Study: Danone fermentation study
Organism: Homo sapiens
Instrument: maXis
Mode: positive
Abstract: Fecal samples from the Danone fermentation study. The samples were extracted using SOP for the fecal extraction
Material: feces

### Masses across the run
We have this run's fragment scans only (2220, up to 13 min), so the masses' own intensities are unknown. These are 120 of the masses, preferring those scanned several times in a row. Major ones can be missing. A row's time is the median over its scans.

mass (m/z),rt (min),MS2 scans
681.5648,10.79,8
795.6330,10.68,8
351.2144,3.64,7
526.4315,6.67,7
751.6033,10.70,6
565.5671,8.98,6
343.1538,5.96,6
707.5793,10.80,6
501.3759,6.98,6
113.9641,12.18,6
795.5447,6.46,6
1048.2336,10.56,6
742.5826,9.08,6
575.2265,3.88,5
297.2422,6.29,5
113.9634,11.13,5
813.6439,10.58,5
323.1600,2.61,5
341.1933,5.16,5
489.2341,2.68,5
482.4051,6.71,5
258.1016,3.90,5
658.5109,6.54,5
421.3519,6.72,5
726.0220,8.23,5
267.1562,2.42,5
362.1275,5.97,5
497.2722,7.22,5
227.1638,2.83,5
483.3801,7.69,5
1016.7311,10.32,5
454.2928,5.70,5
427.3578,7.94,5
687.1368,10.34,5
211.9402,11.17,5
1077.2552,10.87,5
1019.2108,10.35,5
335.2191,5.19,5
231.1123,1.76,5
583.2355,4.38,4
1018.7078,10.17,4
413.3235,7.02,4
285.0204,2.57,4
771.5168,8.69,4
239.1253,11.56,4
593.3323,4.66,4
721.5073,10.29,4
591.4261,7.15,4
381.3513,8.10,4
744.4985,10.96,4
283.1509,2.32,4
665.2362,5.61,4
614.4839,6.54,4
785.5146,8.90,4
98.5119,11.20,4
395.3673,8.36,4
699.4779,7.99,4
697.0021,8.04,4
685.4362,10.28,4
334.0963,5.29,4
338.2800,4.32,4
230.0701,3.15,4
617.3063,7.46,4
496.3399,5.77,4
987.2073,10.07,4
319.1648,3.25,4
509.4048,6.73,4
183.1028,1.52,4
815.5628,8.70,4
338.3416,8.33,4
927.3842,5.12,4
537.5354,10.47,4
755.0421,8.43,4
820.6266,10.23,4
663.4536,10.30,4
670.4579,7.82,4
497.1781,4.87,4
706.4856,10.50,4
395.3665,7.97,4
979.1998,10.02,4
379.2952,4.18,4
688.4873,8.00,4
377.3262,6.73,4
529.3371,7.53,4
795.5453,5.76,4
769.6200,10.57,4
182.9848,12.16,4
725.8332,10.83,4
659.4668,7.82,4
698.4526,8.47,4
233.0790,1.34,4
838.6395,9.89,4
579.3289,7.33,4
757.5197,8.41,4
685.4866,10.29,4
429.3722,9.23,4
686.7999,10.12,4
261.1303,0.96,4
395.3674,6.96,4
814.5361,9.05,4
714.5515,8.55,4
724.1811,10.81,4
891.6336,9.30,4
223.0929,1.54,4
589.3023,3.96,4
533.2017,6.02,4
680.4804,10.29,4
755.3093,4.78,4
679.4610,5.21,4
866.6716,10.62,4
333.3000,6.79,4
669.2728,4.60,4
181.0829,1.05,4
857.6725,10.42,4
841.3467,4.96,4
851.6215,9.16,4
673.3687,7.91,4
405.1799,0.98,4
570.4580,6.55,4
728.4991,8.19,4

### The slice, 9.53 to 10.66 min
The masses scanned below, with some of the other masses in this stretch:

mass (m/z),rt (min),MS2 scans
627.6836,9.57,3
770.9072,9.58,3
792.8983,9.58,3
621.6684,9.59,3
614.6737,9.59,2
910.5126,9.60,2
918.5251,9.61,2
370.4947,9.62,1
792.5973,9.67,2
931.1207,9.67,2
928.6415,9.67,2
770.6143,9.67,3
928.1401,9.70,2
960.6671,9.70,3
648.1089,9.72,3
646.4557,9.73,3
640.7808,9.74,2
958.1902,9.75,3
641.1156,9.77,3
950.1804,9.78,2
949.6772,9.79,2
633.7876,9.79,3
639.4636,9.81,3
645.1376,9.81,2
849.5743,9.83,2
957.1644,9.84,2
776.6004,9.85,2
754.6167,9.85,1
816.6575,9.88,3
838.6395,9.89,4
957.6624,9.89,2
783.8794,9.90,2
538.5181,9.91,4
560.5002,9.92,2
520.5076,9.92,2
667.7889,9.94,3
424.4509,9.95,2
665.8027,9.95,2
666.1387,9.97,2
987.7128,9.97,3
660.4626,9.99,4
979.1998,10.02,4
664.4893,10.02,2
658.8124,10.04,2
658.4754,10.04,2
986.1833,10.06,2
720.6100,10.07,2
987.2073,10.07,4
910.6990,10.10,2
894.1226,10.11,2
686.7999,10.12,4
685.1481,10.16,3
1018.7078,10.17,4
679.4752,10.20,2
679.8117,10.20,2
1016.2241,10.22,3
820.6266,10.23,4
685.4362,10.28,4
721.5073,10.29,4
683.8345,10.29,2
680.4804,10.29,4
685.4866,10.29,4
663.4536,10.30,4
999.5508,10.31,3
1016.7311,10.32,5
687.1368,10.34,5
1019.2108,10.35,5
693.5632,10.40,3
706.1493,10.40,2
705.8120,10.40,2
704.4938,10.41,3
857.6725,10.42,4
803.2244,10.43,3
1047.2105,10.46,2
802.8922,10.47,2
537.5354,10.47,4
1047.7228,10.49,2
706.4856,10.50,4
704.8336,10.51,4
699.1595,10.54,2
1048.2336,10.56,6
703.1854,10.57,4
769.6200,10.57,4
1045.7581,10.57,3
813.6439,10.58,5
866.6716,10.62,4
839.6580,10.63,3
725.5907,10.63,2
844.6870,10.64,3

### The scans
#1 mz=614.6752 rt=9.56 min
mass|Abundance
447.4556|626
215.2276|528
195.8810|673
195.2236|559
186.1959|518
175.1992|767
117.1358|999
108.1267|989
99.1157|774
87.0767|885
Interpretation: Small ions: 99.1157 C7H15+.

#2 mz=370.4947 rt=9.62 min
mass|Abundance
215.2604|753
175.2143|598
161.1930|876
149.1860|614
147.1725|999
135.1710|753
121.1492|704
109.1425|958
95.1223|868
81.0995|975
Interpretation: No annotation.

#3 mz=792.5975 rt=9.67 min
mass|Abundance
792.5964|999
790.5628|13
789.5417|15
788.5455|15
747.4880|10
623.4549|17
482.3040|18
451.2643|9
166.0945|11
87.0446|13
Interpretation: Best ion formula, uncertain: C44H83NNaO9+. This ion alone may not settle the call.

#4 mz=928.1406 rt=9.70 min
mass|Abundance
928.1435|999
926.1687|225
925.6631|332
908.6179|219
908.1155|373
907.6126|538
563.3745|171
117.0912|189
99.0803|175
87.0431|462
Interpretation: Small ions: 117.0912 C6H13O2+, 99.0803 C6H11O+, 87.0431 C4H7O2+.

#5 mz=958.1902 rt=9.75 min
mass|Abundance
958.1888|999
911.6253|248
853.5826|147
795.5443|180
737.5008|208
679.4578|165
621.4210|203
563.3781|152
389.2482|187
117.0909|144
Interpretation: Small ions: 117.0909 C6H13O2+.

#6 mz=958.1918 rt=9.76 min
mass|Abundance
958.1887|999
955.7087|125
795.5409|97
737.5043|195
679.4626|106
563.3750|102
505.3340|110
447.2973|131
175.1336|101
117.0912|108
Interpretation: Small ions: 117.0912 C6H13O2+.

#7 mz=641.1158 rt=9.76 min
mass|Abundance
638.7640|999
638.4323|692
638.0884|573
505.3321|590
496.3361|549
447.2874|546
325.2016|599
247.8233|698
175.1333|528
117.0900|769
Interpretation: Best ion formula, uncertain: C30H25O16+. A better scan would help confirm this. Much of the strong signal is not assigned to this ion.

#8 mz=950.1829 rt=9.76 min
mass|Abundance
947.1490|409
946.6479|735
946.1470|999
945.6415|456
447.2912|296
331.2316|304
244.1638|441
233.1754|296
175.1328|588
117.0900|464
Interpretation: Not annotated.

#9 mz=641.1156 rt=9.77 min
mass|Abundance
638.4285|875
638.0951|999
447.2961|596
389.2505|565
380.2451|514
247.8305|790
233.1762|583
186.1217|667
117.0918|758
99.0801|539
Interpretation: Best ion formula, uncertain: C30H25O16+. A better scan would help confirm this. Much of the strong signal is not assigned to this ion.

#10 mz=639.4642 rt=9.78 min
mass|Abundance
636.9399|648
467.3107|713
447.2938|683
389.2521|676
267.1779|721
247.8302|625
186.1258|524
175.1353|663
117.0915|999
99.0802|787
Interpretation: Small ions: 99.0802 C6H11O+.

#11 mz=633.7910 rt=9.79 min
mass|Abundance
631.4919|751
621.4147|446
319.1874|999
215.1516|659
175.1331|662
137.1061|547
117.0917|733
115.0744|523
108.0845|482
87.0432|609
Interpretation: Small ions: 137.1061 C8H13N2+, 87.0432 C4H7O2+.

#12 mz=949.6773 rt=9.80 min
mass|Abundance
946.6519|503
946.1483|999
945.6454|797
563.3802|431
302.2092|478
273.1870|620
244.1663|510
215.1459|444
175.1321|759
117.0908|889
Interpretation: Small ions: 117.0908 C6H13O2+.

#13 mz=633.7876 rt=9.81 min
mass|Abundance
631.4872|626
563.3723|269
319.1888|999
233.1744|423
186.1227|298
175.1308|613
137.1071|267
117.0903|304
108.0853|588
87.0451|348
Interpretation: Small ions: 137.1071 C8H13N2+.

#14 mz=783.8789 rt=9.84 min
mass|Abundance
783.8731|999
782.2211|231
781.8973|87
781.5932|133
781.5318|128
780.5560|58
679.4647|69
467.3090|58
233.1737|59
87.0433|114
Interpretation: Small ions: 87.0433 C4H7O2+.

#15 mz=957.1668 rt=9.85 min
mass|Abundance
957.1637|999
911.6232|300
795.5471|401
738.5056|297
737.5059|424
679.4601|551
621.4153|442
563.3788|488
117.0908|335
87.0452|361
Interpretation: Small ions: 117.0908 C6H13O2+.

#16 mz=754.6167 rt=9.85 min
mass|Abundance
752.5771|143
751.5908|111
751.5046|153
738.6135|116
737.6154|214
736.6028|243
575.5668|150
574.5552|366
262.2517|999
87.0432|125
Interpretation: Ion C44H84NO8+, likely [M+H]+ of C44H83NO8; structure open. (p = 0.97).
Peak assignments: m/z 87.0432 C4H7O2+; m/z 262.2517 C18H32N+; m/z 574.5552 C38H72NO2+; m/z 736.6028 C44H82NO7+ (loss of H2O); m/z 737.6154 C44H83NO7+•

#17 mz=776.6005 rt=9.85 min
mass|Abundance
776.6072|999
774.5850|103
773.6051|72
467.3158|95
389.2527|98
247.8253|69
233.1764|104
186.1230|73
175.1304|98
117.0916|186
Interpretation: Appears at about the same time as scan 16, and together they fit one molecule, C44H83NO8, as [M+H]+ there and [M+Na]+ here. From this scan alone: Unknown.

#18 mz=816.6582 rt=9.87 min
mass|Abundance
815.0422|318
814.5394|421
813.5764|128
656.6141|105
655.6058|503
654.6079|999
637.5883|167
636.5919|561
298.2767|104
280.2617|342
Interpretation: Composition C46H90NO10+; not identified further. A better scan would help confirm this.

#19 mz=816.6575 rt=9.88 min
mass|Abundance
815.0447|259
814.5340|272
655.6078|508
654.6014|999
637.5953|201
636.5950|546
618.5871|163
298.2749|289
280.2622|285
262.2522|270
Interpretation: Ion C46H90NO10+, likely [M+H]+ of C46H89NO10; structure open. (p = 0.91). Class: Sphingolipids. A better scan would help confirm this.
Peak assignments: m/z 262.2522 C18H32N+; m/z 280.2622 C18H34NO+; m/z 654.6014 C40H80NO5+

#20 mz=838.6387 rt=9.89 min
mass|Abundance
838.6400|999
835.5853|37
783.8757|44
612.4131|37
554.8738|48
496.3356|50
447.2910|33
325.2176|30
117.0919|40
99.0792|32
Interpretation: Appears at about the same time as scan 19, and together they fit one molecule, C46H89NO10, as [M+H]+ there and [M+Na]+ here. So this ion is probably C46H89NNaO10+.

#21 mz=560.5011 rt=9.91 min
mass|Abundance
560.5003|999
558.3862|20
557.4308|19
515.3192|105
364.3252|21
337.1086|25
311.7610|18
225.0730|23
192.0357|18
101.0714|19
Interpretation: Best ion formula, uncertain: C36H66NO3+. A better scan would help confirm this.

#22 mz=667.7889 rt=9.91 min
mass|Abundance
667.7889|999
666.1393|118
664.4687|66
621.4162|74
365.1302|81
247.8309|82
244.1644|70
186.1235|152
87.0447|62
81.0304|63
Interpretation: Reads as inorganic or metal-containing ion. A better scan would help confirm this. (p = 0.78)

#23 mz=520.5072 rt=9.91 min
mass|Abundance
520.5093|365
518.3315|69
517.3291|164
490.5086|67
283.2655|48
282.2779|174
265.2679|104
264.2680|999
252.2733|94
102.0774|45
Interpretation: Composition C34H66NO2+; not identified further. (p = 0.97). Class: Sphingolipids. A better scan would help confirm this.
Peak assignments: m/z 264.2680 C18H34N+; m/z 282.2779 C18H36NO+; m/z 520.5093 C34H66NO2+ (precursor)

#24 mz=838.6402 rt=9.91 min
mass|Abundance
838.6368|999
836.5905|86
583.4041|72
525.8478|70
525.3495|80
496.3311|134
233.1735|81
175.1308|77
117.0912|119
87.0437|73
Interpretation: Comes out with scan 19, and together they fit one molecule, C46H89NO10, as [M+H]+ there and [M+Na]+ here. So this ion is probably C46H89NNaO10+.

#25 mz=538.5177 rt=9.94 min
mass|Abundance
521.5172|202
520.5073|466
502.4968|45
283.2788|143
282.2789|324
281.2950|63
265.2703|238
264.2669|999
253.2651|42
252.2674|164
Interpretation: Cer 18:1;O2/16:0, C34H67NO3, [M+H]+; ceramide by its class-specific fragments.
Peak assignments: m/z 252.2674 C17H34N+; m/z 264.2669 C18H34N+; m/z 282.2789 C18H36NO+; m/z 502.4968 C34H64NO+ (loss of 2 H2O); m/z 520.5073 C34H66NO2+ (loss of H2O)

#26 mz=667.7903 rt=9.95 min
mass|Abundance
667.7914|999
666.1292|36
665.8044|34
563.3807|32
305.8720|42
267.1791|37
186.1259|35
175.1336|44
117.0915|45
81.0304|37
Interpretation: Reads as inorganic or metal-containing ion. A better scan would help confirm this. (p = 0.78)

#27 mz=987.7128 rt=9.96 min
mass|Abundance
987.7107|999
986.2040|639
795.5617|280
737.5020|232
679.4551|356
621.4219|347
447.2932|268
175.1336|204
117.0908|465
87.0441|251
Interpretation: Small ions: 117.0908 C6H13O2+, 87.0441 C4H7O2+.

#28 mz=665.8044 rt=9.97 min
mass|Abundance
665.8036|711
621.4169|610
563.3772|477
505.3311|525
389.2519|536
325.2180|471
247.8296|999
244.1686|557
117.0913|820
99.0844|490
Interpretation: Reads as inorganic or metal-containing ion. A better scan would help confirm this. (p = 0.67)

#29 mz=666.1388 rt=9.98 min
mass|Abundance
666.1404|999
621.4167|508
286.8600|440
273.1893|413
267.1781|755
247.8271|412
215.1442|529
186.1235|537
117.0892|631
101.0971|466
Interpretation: Reads as inorganic or metal-containing ion. A better scan would help confirm this. (p = 0.77)

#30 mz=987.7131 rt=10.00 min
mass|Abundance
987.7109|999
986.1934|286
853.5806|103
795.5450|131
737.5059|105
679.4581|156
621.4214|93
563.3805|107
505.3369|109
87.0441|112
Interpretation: Small ions: 87.0441 C4H7O2+.

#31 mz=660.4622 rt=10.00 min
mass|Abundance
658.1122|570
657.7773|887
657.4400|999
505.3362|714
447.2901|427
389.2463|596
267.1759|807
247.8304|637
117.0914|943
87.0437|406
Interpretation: Small ions: 117.0914 C6H13O2+, 87.0437 C4H7O2+.

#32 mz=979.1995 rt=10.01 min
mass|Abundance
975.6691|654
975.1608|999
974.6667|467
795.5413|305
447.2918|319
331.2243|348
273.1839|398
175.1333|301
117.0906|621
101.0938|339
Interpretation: Small ions: 117.0906 C6H13O2+.

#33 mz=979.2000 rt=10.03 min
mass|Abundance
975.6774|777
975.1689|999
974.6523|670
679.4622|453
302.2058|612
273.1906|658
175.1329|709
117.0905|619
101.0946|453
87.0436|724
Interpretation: Small ions: 87.0436 C4H7O2+.

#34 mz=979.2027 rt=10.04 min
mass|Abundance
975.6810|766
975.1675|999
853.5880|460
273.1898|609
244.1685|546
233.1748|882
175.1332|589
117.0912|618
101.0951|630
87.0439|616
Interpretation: Small ions: 117.0912 C6H13O2+, 87.0439 C4H7O2+.

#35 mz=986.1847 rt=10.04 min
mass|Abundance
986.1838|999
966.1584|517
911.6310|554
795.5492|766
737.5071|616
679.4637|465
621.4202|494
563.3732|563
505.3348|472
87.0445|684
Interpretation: Small ions: 87.0445 C4H7O2+.

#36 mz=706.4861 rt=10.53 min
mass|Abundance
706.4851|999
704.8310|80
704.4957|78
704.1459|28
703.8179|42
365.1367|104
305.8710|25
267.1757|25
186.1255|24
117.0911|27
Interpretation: Small ions: 117.0911 C6H13O2+.

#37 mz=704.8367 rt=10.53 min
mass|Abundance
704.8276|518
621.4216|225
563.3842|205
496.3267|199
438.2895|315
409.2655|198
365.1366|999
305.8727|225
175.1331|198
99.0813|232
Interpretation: Unassigned.

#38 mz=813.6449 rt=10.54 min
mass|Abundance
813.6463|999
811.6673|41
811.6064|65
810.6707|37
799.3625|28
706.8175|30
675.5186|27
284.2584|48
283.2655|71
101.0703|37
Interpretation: Small ions: 101.0703 C4H9N2O+.

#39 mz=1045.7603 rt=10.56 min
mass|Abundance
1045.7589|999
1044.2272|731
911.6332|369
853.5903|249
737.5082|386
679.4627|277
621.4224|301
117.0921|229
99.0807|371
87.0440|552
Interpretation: Small ions: 99.0807 C6H11O+, 87.0440 C4H7O2+.

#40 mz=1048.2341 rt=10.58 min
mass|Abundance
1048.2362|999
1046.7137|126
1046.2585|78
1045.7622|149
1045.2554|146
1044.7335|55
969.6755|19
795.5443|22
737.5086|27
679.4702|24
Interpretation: Unknown.

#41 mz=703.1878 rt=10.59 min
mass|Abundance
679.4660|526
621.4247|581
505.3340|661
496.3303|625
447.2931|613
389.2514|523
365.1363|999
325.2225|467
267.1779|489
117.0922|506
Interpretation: No confident match or formula.

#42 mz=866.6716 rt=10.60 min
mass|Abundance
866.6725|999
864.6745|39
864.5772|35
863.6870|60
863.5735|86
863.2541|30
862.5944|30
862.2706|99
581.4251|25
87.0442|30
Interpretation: Small ions: 87.0442 C4H7O2+.

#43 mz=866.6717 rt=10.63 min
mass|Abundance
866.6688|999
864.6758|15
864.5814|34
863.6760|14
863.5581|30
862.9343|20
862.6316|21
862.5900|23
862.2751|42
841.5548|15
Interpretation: Best ion formula, uncertain: C48H93NNaO10+. This ion alone may not settle the call.

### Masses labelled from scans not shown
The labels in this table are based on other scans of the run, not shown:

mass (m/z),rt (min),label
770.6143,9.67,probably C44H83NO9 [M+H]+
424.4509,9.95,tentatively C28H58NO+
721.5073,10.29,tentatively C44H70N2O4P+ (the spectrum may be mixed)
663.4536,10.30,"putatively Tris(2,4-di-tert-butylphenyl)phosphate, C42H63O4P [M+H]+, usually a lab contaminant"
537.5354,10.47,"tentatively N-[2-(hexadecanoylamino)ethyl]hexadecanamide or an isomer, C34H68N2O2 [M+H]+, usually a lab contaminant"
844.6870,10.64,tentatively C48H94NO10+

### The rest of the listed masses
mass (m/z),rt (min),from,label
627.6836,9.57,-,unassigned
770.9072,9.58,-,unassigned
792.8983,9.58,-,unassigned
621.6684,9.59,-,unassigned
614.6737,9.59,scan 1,unassigned
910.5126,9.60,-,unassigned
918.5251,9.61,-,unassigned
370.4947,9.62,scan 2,unassigned
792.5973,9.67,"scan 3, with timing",probably [M+Na]+ of the molecule that gives 770.6143 (C44H83NO9)
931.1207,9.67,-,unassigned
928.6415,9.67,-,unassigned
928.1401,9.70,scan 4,unassigned
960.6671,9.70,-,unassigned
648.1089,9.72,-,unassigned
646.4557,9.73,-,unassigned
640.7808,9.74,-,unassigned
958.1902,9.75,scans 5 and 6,unassigned
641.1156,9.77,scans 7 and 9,tentatively C30H25O16+ (the spectrum may be mixed)
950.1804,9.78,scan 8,unassigned
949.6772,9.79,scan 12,unassigned
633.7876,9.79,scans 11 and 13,unassigned
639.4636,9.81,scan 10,unassigned
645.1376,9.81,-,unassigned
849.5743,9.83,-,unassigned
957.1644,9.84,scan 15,unassigned
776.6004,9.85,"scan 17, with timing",probably [M+Na]+ of the molecule that gives 754.6167 (C44H83NO8)
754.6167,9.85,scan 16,probably C44H83NO8 [M+H]+
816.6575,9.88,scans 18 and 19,probably C46H89NO10 [M+H]+
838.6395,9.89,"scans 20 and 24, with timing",probably [M+Na]+ of the molecule that gives 816.6575 (C46H89NO10)
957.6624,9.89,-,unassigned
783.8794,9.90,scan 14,unassigned
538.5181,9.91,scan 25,"Cer 18:1;O2/16:0, C34H67NO3 [M+H]+"
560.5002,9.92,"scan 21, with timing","tentatively C36H66NO3+, though it may just be [M+Na]+ of the molecule that gives 538.5181 (Cer 18:1;O2/16:0)"
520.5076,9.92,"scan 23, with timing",probably [M+H-H2O]+ of the molecule that gives 538.5181 (Cer 18:1;O2/16:0)
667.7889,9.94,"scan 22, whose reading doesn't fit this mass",unassigned
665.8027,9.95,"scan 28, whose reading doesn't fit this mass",unassigned
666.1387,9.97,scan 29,probably an inorganic or metal-containing ion
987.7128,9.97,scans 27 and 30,unassigned
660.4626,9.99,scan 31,unassigned
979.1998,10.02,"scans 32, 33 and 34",unassigned
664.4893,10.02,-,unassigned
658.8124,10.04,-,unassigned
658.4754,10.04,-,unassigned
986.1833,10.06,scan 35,unassigned
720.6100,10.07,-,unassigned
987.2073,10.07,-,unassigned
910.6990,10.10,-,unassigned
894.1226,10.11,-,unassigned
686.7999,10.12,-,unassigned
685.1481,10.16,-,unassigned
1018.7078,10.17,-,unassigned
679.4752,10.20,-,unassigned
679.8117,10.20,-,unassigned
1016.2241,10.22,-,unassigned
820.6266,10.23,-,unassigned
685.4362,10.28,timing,"probably [M+Na]+ of the molecule that gives 663.4536 (putatively Tris(2,4-di-tert-butylphenyl)phosphate), usually a lab contaminant"
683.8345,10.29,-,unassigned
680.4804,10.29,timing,"probably [M+NH4]+ of the molecule that gives 663.4536 (putatively Tris(2,4-di-tert-butylphenyl)phosphate), usually a lab contaminant"
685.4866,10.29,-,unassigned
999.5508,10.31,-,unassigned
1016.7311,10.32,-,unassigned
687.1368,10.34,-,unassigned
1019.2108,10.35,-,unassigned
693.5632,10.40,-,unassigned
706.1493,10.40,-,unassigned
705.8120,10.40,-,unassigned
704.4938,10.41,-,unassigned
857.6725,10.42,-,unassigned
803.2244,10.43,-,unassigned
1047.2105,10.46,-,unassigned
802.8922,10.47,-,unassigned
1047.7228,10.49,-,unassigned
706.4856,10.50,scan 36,unassigned
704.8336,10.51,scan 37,unassigned
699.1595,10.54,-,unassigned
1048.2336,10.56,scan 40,unassigned
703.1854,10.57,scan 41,unassigned
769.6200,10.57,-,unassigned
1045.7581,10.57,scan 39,unassigned
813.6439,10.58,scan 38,unassigned
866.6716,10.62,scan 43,tentatively C48H93NNaO10+
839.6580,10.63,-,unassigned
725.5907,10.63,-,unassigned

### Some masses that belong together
- At 9.67 min, 2 masses probably come from one molecule, C44H83NO9: 770.6143 [M+H]+ and 792.5973 [M+Na]+.
- At 9.85 min, 2 masses probably come from one molecule, C44H83NO8: 754.6167 [M+H]+ and 776.6004 [M+Na]+.
- At 9.88 min, 2 masses probably come from one molecule, C46H89NO10: 816.6575 [M+H]+ and 838.6395 [M+Na]+.
- At 9.91 min, 2 masses probably come from one molecule, Cer 18:1;O2/16:0 (C34H67NO3): 538.5181 [M+H]+ and 520.5076 [M+H-H2O]+.
- At 10.30 min, 3 masses probably come from one molecule, putatively Tris(2,4-di-tert-butylphenyl)phosphate (C42H63O4P), usually a lab contaminant: 663.4536 [M+H]+, 685.4362 [M+Na]+ and 680.4804 [M+NH4]+.